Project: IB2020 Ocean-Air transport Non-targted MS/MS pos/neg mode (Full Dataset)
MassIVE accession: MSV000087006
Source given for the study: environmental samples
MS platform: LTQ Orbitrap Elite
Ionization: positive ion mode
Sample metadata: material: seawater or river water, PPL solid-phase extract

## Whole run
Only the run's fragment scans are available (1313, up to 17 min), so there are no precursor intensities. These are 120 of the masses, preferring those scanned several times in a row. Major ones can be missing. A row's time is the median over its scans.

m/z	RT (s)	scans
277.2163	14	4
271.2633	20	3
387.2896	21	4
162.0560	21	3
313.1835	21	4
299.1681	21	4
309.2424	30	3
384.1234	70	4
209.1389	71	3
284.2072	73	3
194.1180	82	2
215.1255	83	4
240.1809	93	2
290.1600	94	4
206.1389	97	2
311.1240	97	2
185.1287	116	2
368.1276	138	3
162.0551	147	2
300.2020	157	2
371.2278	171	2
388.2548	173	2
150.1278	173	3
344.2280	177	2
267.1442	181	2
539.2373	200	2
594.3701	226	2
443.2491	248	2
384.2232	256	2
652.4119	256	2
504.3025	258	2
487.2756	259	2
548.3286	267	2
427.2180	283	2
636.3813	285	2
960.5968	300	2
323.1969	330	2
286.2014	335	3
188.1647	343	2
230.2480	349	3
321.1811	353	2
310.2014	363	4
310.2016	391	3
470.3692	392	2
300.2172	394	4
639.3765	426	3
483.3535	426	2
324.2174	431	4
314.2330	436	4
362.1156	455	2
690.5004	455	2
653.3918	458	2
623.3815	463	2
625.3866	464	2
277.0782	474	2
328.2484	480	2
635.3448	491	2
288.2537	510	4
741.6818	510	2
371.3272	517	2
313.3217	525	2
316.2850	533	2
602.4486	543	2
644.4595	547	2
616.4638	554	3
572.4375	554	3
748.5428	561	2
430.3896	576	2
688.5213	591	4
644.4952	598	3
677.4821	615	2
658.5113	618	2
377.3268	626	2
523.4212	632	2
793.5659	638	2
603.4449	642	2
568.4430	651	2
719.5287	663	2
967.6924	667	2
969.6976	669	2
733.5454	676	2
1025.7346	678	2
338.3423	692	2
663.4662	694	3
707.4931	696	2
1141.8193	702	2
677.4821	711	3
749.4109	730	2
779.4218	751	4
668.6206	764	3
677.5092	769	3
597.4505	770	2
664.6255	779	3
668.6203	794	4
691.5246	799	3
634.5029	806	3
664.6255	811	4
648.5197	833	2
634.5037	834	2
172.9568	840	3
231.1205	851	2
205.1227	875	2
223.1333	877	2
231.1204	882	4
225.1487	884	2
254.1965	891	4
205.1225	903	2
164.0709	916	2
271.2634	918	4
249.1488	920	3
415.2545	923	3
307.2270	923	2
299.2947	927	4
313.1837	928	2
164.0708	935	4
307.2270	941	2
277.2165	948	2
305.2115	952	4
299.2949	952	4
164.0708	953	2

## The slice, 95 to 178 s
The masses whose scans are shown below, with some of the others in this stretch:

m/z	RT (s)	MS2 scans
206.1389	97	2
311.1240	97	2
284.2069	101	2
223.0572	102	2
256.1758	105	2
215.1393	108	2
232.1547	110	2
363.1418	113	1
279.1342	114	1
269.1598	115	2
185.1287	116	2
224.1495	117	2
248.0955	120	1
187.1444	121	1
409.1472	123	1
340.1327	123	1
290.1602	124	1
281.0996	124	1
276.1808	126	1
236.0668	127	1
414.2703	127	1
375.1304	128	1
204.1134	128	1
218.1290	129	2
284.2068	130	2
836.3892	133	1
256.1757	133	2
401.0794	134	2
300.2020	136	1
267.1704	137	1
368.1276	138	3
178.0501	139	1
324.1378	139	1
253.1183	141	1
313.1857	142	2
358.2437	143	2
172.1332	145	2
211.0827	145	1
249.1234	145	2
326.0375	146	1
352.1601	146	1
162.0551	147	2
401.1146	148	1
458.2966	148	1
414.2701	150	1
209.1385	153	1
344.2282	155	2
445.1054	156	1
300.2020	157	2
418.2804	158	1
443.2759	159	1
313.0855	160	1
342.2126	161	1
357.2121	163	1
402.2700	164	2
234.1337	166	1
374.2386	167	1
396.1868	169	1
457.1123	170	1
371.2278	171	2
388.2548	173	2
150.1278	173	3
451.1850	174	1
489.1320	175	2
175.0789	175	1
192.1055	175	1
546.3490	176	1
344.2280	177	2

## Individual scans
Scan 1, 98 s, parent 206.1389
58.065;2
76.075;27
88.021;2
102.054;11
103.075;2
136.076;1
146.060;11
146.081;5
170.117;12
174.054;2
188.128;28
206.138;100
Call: Formula C9H19NO4, ion [M+H]+. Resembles Dexpanthenol (CC(C)(CO)C(O)C(=O)NCCCO) but not peak for peak; possibly an isomer.
Fragment ions:
- 206.138 C9H20NO4+ precursor
- 188.128 C9H18NO3+ (loss of H2O)
- 170.117 C9H16NO2+ (loss of 2 H2O)
- 103.075 C5H11O2+
- 102.054 C4H8NO2+
- 76.075 C3H10NO+
- 58.065 C3H8N+

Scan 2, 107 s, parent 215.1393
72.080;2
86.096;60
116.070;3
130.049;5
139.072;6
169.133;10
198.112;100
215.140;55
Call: C10H19N2O3+; most likely C10H18N2O3 as [M+H]+. No structure assigned.
Chance of each structure for C10H18N2O3 [M+H]+:
- 2-amino-5-oxo-5-piperidin-1-ylpentanoic acid, NC(CCC(=O)N1CCCCC1)C(=O)O (in silico) (0.13)
- not listed (0.87)
Fragment ions:
- 215.140 C10H19N2O3+ precursor
- 198.112 C10H16NO3+ (loss of NH3)
- 169.133 C9H17N2O+ (loss of CH2O2)
- 130.049 C5H8NO3+ (loss of C5H11N)
- 86.096 C5H12N+

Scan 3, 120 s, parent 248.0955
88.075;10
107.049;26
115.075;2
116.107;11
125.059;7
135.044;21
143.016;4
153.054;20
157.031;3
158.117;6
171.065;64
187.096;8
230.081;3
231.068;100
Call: Ion formula probably C10H18NO4S+.
Fragment ions:
- 231.068 C10H15O4S+ (loss of NH3)
- 187.096 C9H15O4+ (loss of CH3NS)
- 171.065 C8H11O4+ (loss of C2H7NS)
- 158.117 C8H16NO2+ (loss of C2H2O2S)
- 153.054 C8H9O3+
- 135.044 C8H7O2+
- 125.059 C7H9O2+
- 107.049 C7H7O+

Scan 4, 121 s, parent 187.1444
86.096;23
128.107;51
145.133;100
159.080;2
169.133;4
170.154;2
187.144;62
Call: [M+H]+ of C9H18N2O2: N-(5-acetamidopentyl)acetamide, CC(=O)NCCCCCNC(C)=O.
Chance of each structure for C9H18N2O2 [M+H]+:
- N-(5-acetamidopentyl)acetamide, CC(=O)NCCCCCNC(C)=O (1.00)
- not listed (0.00)
Fragment ions:
- 187.144 C9H19N2O2+ precursor
- 169.133 C9H17N2O+ (loss of H2O)
- 145.133 C7H17N2O+ (loss of C2H2O)
- 128.107 C7H14NO+ from *CCCCCNC(C)=O
- 86.096 C5H12N+

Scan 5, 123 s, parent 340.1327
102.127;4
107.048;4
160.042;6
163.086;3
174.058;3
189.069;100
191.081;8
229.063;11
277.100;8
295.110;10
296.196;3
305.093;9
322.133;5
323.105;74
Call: The ion is C15H22N3O4S+.
Fragment ions:
- 323.105 C15H19N2O4S+ (loss of NH3)
- 305.093 C15H17N2O3S+ (loss of H2O + NH3)
- 295.110 C14H19N2O3S+ (loss of CH3NO)
- 277.100 C14H17N2O2S+ (loss of CH5NO2)
- 229.063 C9H13N2O3S+
- 191.081 C10H11N2O2+
- 189.069 C7H13N2O2S+
- 160.042 C6H10NO2S+
- 102.127 C6H16N+

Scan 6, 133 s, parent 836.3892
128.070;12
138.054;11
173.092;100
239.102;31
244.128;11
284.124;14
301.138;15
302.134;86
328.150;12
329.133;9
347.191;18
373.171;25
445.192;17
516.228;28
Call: C34H58N7O17+; most likely C34H57N7O17 as [M+H]+. No structure assigned.
Fragment ions:
- 373.171 C15H25N4O7+
- 347.191 C14H27N4O6+
- 301.138 C13H21N2O6+
- 244.128 C10H18N3O4+
- 239.102 C11H15N2O4+
- 173.092 C7H13N2O3+
- 138.054 C7H8NO2+
- 128.070 C6H10NO2+

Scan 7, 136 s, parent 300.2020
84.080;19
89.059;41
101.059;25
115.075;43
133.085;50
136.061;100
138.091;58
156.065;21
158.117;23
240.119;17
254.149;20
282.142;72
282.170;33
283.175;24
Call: Ion formula probably C12H30NO7+.
Fragment ions:
- 283.175 C12H27O7+ (loss of NH3)
- 158.117 C8H16NO2+
- 156.065 C7H10NO3+
- 133.085 C6H13O3+
- 115.075 C6H11O2+
- 101.059 C5H9O2+
- 89.059 C4H9O2+

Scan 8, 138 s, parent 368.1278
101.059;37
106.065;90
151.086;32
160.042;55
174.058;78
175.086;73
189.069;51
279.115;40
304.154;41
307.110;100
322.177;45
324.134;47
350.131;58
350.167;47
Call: [M+H]+ of C16H21N3O5S; a weak lead is CC1(C)SC(C(NC(=O)C(N)c2ccccc2)C(=O)O)NC1C(=O)O or something close to it. Class: Carboxylic acids and derivatives.
Chance of each structure for C16H21N3O5S [M+H]+:
- CC1(C)SC(C(NC(=O)C(N)c2ccccc2)C(=O)O)NC1C(=O)O (0.38)
- CC(C)(S)C(N=CC(NC(=O)C(N)c1ccccc1)C(=O)O)C(=O)O (in silico) (0.03)
- not listed (0.59)
Fragment ions:
- 307.110 C15H19N2O3S+ (loss of CH3NO2)
- 279.115 C14H19N2O2S+ (loss of C2H3NO3)
- 175.086 C10H11N2O+
- 174.058 C7H12NO2S+
- 160.042 C6H10NO2S+
- 151.086 C8H11N2O+
- 106.065 C7H8N+
- 101.059 C5H9O2+

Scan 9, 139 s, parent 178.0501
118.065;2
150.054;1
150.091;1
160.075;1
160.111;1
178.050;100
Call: Ion formula probably C9H8NO3+. Possibly formed in the source.

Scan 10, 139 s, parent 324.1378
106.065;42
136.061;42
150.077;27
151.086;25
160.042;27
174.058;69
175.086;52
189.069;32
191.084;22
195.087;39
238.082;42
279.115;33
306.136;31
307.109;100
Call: Neutral losses: NH3 to 307.109, CH3NO to 279.115. Tentative formulas, best first: C15H22N3O3S+, score 0.84. Assuming C15H22N3O3S+: fragments: 307.109 C15H19N2O3S+, 279.115 C14H19N2O2S+, 191.084 C7H15N2O2S+, 189.069 C7H13N2O2S+, 175.086 C10H11N2O+, 174.058 C7H12NO2S+, 160.042 C6H10NO2S+, 151.086 C8H11N2O+, 106.065 C7H8N+. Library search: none.

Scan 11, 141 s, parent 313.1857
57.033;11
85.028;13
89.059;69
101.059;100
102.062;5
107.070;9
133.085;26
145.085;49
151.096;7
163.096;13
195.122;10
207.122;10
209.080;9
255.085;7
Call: Tentative formulas, best first: C13H29O8+, score 0.75. If right, neutral C13H28O8, [M+H]+. Assuming C13H29O8+: assigned ions: 207.122 C9H19O5+, 195.122 C8H19O5+, 163.096 C7H15O4+, 151.096 C6H15O4+, 145.085 C7H13O3+, 133.085 C6H13O3+, 107.070 C4H11O3+, 101.059 C5H9O2+, 89.059 C4H9O2+, 85.028 C4H5O2+, 57.033 C3H5O+. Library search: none.

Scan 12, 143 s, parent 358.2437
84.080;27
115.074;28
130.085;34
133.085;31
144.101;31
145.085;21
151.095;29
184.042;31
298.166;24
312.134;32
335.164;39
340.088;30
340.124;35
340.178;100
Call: Ion formula probably C15H36NO8+. This scan alone may not settle the call.

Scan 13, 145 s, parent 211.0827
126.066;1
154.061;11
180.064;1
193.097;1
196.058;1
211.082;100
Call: [M+H]+ of C8H10N4O3; best candidate, uncertain: 1,3,7-trimethyluric acid, Cn1c(=O)c2c(nc(O)n2C)n(C)c1=O. Class: Imidazopyrimidines.
Chance of each structure for C8H10N4O3 [M+H]+:
- 1,3,7-trimethyluric acid, Cn1c(=O)c2c(nc(O)n2C)n(C)c1=O (0.51)
- 1,7,9-trimethyl-3H-purine-2,6,8-trione, Cn1c(=O)[nH]c2c(c1=O)n(C)c(=O)n2C (0.13)
- 1,3,9-trimethyluric acid, Cn1c(=O)c2[nH]c(=O)n(C)c2n(C)c1=O (0.06)
- 2-methoxy-1,7-dimethyl-9H-purine-6,8-dione, COc1nc2nc(O)n(C)c2c(=O)n1C (in silico) (0.03)
- not listed (0.27)
Fragment ions:
- 211.082 C8H11N4O3+ precursor
- 154.061 C6H8N3O2+ (loss of C2H3NO)
- 126.066 C5H8N3O+ (loss of C3H3NO2)

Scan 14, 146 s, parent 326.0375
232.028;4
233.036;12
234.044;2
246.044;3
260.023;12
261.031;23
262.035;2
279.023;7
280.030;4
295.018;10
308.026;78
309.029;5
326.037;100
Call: Likely Urothion, CSc1c(C(O)CO)sc2nc3nc(N)[nH]c(=O)c3nc12 (C11H11N5O3S2, [M+H]+).
Chance of each structure for C11H11N5O3S2 [M+H]+:
- Urothion, CSc1c(C(O)CO)sc2nc3nc(N)[nH]c(=O)c3nc12 (0.77)
- not listed (0.23)
Fragment ions:
- 326.037 C11H12N5O3S2+ precursor
- 308.026 C11H10N5O2S2+ (loss of H2O)
- 295.018 C10H9N5O2S2+•
- 261.031 C10H7N5O2S+•
- 260.023 C10H6N5O2S+
- 233.036 C9H7N5OS+•
- 232.028 C9H6N5OS+ (loss of C2H6O2S)

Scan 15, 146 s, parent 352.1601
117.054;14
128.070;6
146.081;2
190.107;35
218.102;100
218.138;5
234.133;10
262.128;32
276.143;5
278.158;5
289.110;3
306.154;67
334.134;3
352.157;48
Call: The ion is C14H26NO9+.
Fragment ions:
- 352.157 C14H26NO9+ precursor
- 306.154 C13H24NO7+ (loss of CH2O2)
- 278.158 C12H24NO6+ (loss of C2H2O3)
- 276.143 C12H22NO6+ (loss of C2H4O3)
- 262.128 C11H20NO6+ (loss of C3H6O3)
- 234.133 C10H20NO5+
- 218.138 C10H20NO4+
- 218.102 C9H16NO5+
- 190.107 C8H16NO4+
- 128.070 C6H10NO2+
- 117.054 C5H9O3+

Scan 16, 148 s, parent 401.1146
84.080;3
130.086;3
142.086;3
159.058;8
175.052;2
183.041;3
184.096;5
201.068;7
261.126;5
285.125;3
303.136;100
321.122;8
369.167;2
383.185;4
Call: [M+H]+ of C13H25N2O8PS; best candidate, uncertain: S-acetylphosphopantotheine, CC(=O)SCCNC(=O)CCNC(=O)C(O)C(C)(C)COP(=O)(O)O.
Chance of each structure for C13H25N2O8PS [M+H]+:
- S-acetylphosphopantotheine, CC(=O)SCCNC(=O)CCNC(=O)C(O)C(C)(C)COP(=O)(O)O (0.63)
- not listed (0.37)
Fragment ions:
- 303.136 C13H23N2O4S+ (loss of H3PO4)
- 261.126 C11H21N2O3S+
- 201.068 C8H13N2O2S+
- 184.096 C9H14NO3+
- 159.058 C6H11N2OS+

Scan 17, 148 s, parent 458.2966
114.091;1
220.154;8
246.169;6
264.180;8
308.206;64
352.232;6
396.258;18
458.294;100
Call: Ion formula probably C20H44NO10+.
Fragment ions:
- 458.294 C20H44NO10+ precursor
- 396.258 C18H38NO8+ (loss of C2H6O2)
- 352.232 C16H34NO7+
- 308.206 C14H30NO6+
- 264.180 C12H26NO5+
- 246.169 C12H24NO4+
- 220.154 C10H22NO4+

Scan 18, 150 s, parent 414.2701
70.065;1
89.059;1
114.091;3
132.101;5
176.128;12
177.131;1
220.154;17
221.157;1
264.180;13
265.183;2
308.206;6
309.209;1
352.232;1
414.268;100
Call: C18H40NO9+; most likely C18H39NO9 as [M+H]+. No structure assigned.
Chance of each structure for C18H39NO9 [M+H]+:
- OCCOCCOCCNCCOCCOCCOCCOCCOCCO (0.19)
- OCCOCCOCCN(CCOCCOCCO)CCOCCOCCO (0.11)
- OCCOCCOCCOCCOCCN(CCOCCO)CCOCCO (in silico) (0.03)
- not listed (0.67)
Fragment ions:
- 414.268 C18H40NO9+ precursor
- 352.232 C16H34NO7+ (loss of C2H6O2)
- 308.206 C14H30NO6+
- 264.180 C12H26NO5+
- 220.154 C10H22NO4+
- 176.128 C8H18NO3+
- 132.101 C6H14NO2+
- 114.091 C6H12NO+
- 89.059 C4H9O2+
- 70.065 C4H8N+

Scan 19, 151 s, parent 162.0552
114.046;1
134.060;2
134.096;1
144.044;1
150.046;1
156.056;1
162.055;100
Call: C9H8NO2+; most likely C9H7NO2 as [M+H]+. No structure assigned.

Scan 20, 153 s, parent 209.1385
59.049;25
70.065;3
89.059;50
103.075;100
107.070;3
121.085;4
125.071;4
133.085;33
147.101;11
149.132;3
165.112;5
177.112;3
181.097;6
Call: Likely COCCOCCOCCOCCO (C9H20O5, [M+H]+). Class: Organooxygen compounds.
Chance of each structure for C9H20O5 [M+H]+:
- COCCOCCOCCOCCO (0.81)
- not listed (0.19)
Fragment ions:
- 165.112 C7H17O4+ (loss of C2H4O)
- 147.101 C7H15O3+ from *CCOCCOCCOC
- 133.085 C6H13O3+ (loss of C3H8O2)
- 103.075 C5H11O2+ from *CCOCCOC
- 89.059 C4H9O2+
- 59.049 C3H7O+

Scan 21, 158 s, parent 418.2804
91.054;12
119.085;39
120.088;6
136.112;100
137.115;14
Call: Tentative formulas, best first: C21H40NO7+, score 0.66. Assuming C21H40NO7+: fragment formulas: 119.085 C9H11+, 91.054 C7H7+. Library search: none.

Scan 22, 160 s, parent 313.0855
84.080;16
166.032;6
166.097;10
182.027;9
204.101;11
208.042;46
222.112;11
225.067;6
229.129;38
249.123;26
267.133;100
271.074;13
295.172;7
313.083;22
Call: The ion is C13H17N2O5S+.

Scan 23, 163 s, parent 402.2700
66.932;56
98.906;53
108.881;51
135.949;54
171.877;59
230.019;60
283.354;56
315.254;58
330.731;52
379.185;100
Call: Ion formula probably C17H40NO9+. This scan alone may not settle the call.

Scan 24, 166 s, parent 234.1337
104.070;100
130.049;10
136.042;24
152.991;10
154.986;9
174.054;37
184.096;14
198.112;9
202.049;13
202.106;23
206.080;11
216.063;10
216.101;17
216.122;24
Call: C10H20NO5+; most likely C10H19NO5 as [M+H]+. No structure assigned.
Fragment ions:
- 216.122 C10H18NO4+ (loss of H2O)
- 202.106 C9H16NO4+ (loss of CH4O)
- 198.112 C10H16NO3+ (loss of 2 H2O)
- 184.096 C9H14NO3+
- 130.049 C5H8NO3+
- 104.070 C4H10NO2+

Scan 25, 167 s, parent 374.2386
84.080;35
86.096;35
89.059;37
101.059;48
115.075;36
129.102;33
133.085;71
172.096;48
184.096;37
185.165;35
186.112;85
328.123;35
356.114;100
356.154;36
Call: The ion is C15H36NO9+. This scan alone may not settle the call.
Fragment ions:
- 186.112 C9H16NO3+
- 184.096 C9H14NO3+
- 172.096 C8H14NO3+
- 133.085 C6H13O3+
- 115.075 C6H11O2+
- 101.059 C5H9O2+
- 89.059 C4H9O2+

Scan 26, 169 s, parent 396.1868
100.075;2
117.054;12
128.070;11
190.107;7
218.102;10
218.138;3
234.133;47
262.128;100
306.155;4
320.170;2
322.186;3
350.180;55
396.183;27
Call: The ion is C16H30NO10+. Class: Carboxylic acids and derivatives.
Fragment ions:
- 396.183 C16H30NO10+ precursor
- 350.180 C15H28NO8+ (loss of CH2O2)
- 262.128 C11H20NO6+
- 234.133 C10H20NO5+
- 218.102 C9H16NO5+
- 190.107 C8H16NO4+
- 128.070 C6H10NO2+
- 117.054 C5H9O3+

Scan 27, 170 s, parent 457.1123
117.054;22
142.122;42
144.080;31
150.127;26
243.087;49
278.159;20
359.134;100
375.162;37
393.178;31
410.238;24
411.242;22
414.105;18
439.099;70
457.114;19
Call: [M+H]+ of C17H21N4O9P; a weak lead is flavin mononucleotide, Cc1cc2nc3c(O)nc(=O)nc-3n(CC(O)C(O)C(O)COP(=O)(O)O)c2cc1C or something close to it.
Chance of each structure for C17H21N4O9P [M+H]+:
- flavin mononucleotide, Cc1cc2nc3c(O)nc(=O)nc-3n(CC(O)C(O)C(O)COP(=O)(O)O)c2cc1C (0.25)
- Cc1cc2nc3c(=O)[nH]c(=O)nc-3n(CC(O)C(OP(=O)(O)O)C(O)CO)c2cc1C (0.05)
- Cc1ccc2c(nc3c(=O)[nH]c(=O)nc-3n2CC(O)C(O)C(O)COP(=O)(O)O)c1C (0.04)
- not listed (0.66)
Fragment ions:
- 457.114 C17H22N4O9P+ precursor
- 439.099 C17H20N4O8P+ (loss of H2O)
- 414.105 C16H21N3O8P+ (loss of HNCO)
- 359.134 C17H19N4O5+ (loss of H3PO4)
- 243.087 C12H11N4O2+
- 150.127 C10H16N+
- 144.080 C10H10N+
- 142.122 C8H16NO+
- 117.054 C5H9O3+

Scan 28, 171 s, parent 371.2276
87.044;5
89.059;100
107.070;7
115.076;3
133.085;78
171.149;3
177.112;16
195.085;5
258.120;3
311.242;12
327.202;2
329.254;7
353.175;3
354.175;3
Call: Tentative formulas, best first: C16H35O9+, score 0.53. If right, neutral C16H34O9, [M+H]+. Assuming C16H35O9+: peaks explained: 195.085 C7H15O6+, 177.112 C8H17O4+, 133.085 C6H13O3+, 107.070 C4H11O3+, 89.059 C4H9O2+, 87.044 C4H7O2+. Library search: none.

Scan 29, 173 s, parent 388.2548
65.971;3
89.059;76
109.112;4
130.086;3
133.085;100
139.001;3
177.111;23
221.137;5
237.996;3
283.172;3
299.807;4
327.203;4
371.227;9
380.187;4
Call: Likely Octaethylene glycol, OCCOCCOCCOCCOCCOCCOCCOCCO (C16H34O9, [M+NH4]+).
Chance of each structure for C16H34O9 [M+NH4]+:
- Octaethylene glycol, OCCOCCOCCOCCOCCOCCOCCOCCO (0.88)
- not listed (0.12)
Fragment ions:
- 371.227 C16H35O9+ (loss of NH3)
- 177.111 C8H17O4+ from *CCOCCOCCOCCO
- 133.085 C6H13O3+ from *CCOCCOCCO
- 89.059 C4H9O2+ from *CCOCCO

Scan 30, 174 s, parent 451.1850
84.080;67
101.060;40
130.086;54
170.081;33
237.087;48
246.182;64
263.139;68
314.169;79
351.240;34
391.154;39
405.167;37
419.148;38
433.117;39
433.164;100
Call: Fragments with one fitting formula: 130.086 C6H12NO2+, 101.060 C5H9O2+, 84.080 C5H10N+. No confident formula. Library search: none.

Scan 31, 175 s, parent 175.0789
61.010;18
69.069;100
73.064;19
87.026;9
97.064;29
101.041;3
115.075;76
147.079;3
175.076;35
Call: The ion is C8H15O2S+.
Fragment ions:
- 175.076 C8H15O2S+ precursor
- 115.075 C6H11O2+ (loss of C2H4S)
- 97.064 C6H9O+ (loss of C2H6OS)
- 87.026 C4H7S+ (loss of C4H8O2)
- 73.064 C4H9O+
- 69.069 C5H9+
- 61.010 C2H5S+

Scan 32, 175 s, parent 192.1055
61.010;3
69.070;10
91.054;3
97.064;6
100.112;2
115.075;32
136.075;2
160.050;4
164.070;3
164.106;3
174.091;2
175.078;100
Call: The ion is C8H18NO2S+.
Fragment ions:
- 175.078 C8H15O2S+ (loss of NH3)
- 115.075 C6H11O2+ (loss of C2H7NS)
- 97.064 C6H9O+
- 69.070 C5H9+

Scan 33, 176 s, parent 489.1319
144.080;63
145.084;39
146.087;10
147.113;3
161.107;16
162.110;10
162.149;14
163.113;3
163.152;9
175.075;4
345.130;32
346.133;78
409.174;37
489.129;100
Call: Neutral losses: SO3 to 409.174. Fragments with one fitting formula: 162.149 C8H20NO2+, 161.107 C10H13N2+, 144.080 C10H10N+. Tentative formulas, best first: C19H26KN6O5S+, score 0.18. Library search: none.

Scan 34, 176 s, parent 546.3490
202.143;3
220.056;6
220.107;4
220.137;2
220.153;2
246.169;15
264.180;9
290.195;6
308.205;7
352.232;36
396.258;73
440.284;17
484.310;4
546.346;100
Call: C24H52NO12+; most likely C24H51NO12 as [M+H]+. No structure assigned.
Chance of each structure for C24H51NO12 [M+H]+:
- OCCOCCOCCOCCN(CCOCCOCCOCCO)CCOCCOCCOCCO (0.10)
- not listed (0.90)
Fragment ions:
- 546.346 C24H52NO12+ precursor
- 484.310 C22H46NO10+ (loss of C2H6O2)
- 440.284 C20H42NO9+
- 396.258 C18H38NO8+
- 352.232 C16H34NO7+
- 308.205 C14H30NO6+
- 290.195 C14H28NO5+
- 264.180 C12H26NO5+
- 246.169 C12H24NO4+

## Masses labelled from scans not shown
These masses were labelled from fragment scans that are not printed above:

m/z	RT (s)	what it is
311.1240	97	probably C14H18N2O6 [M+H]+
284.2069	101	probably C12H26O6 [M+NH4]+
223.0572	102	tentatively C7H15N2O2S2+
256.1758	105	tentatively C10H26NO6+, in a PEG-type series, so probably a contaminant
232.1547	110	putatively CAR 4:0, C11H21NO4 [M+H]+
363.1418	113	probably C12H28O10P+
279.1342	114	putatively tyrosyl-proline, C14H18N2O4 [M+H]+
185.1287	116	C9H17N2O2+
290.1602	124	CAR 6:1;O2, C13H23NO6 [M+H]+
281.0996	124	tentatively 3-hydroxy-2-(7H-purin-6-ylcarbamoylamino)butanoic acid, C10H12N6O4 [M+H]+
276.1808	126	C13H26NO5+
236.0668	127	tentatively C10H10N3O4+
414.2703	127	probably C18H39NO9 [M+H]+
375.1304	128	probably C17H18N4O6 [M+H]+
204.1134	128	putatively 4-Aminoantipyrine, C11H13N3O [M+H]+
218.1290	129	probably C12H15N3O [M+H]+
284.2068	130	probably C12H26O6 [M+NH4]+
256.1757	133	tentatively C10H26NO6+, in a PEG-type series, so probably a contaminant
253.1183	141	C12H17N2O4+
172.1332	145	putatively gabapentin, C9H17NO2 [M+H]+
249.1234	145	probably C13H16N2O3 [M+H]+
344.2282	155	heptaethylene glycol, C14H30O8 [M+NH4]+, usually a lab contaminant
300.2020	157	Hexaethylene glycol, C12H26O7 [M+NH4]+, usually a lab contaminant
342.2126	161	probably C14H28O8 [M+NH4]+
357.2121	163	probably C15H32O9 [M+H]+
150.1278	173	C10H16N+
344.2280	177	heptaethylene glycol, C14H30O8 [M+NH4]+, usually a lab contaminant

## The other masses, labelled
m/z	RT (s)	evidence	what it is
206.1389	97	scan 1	tentatively Dexpanthenol or an isomer, C9H19NO4 [M+H]+
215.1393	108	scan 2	probably C10H18N2O3 [M+H]+
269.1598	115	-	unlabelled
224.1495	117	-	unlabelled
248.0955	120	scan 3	tentatively C10H18NO4S+
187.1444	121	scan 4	N-(5-acetamidopentyl)acetamide, C9H18N2O2 [M+H]+
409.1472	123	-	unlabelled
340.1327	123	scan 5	C15H22N3O4S+
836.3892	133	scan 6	probably C34H57N7O17 [M+H]+
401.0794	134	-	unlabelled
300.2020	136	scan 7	tentatively C12H30NO7+, in a PEG-type series, so probably a contaminant
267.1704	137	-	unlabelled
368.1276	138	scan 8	tentatively CC1(C)SC(C(NC(=O)C(N)c2ccccc2)C(=O)O)NC1C(=O)O or an isomer, C16H21N3O5S [M+H]+
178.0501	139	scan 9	tentatively C9H8NO3+
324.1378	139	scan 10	unlabelled
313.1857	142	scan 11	unlabelled
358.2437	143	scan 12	tentatively C15H36NO8+
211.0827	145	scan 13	tentatively 1,3,7-trimethyluric acid, C8H10N4O3 [M+H]+
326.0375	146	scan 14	likely Urothion, C11H11N5O3S2 [M+H]+
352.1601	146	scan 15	C14H26NO9+
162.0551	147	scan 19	probably C9H7NO2 [M+H]+
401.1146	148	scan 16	tentatively S-acetylphosphopantotheine, C13H25N2O8PS [M+H]+
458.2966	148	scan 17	tentatively C20H44NO10+
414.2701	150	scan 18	probably C18H39NO9 [M+H]+
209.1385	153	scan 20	likely COCCOCCOCCOCCO, C9H20O5 [M+H]+, usually a lab contaminant
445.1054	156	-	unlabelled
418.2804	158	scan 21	unlabelled
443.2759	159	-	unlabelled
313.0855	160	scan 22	probably C13H17N2O5S+
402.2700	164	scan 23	tentatively C17H40NO9+
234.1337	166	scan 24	probably C10H19NO5 [M+H]+
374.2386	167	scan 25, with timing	probably [M+NH4]+ of the molecule that gives 357.2121 (C15H32O9)
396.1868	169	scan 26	C16H30NO10+
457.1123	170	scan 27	tentatively flavin mononucleotide or an isomer, C17H21N4O9P [M+H]+
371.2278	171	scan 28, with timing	probably [M+H]+ of the molecule that gives 388.2548 (likely Octaethylene glycol), usually a lab contaminant
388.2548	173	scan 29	likely Octaethylene glycol, C16H34O9 [M+NH4]+, usually a lab contaminant
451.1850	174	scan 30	unlabelled
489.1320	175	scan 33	unlabelled
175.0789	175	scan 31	C8H15O2S+
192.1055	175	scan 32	C8H18NO2S+
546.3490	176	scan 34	probably C24H51NO12 [M+H]+

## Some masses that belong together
- At 163 s, 2 masses probably come from one molecule, C15H32O9: 357.2121 [M+H]+ and 374.2386 [M+NH4]+.
- At 173 s, 2 masses probably come from one molecule, likely Octaethylene glycol (C16H34O9), usually a lab contaminant: 388.2548 [M+NH4]+ and 371.2278 [M+H]+.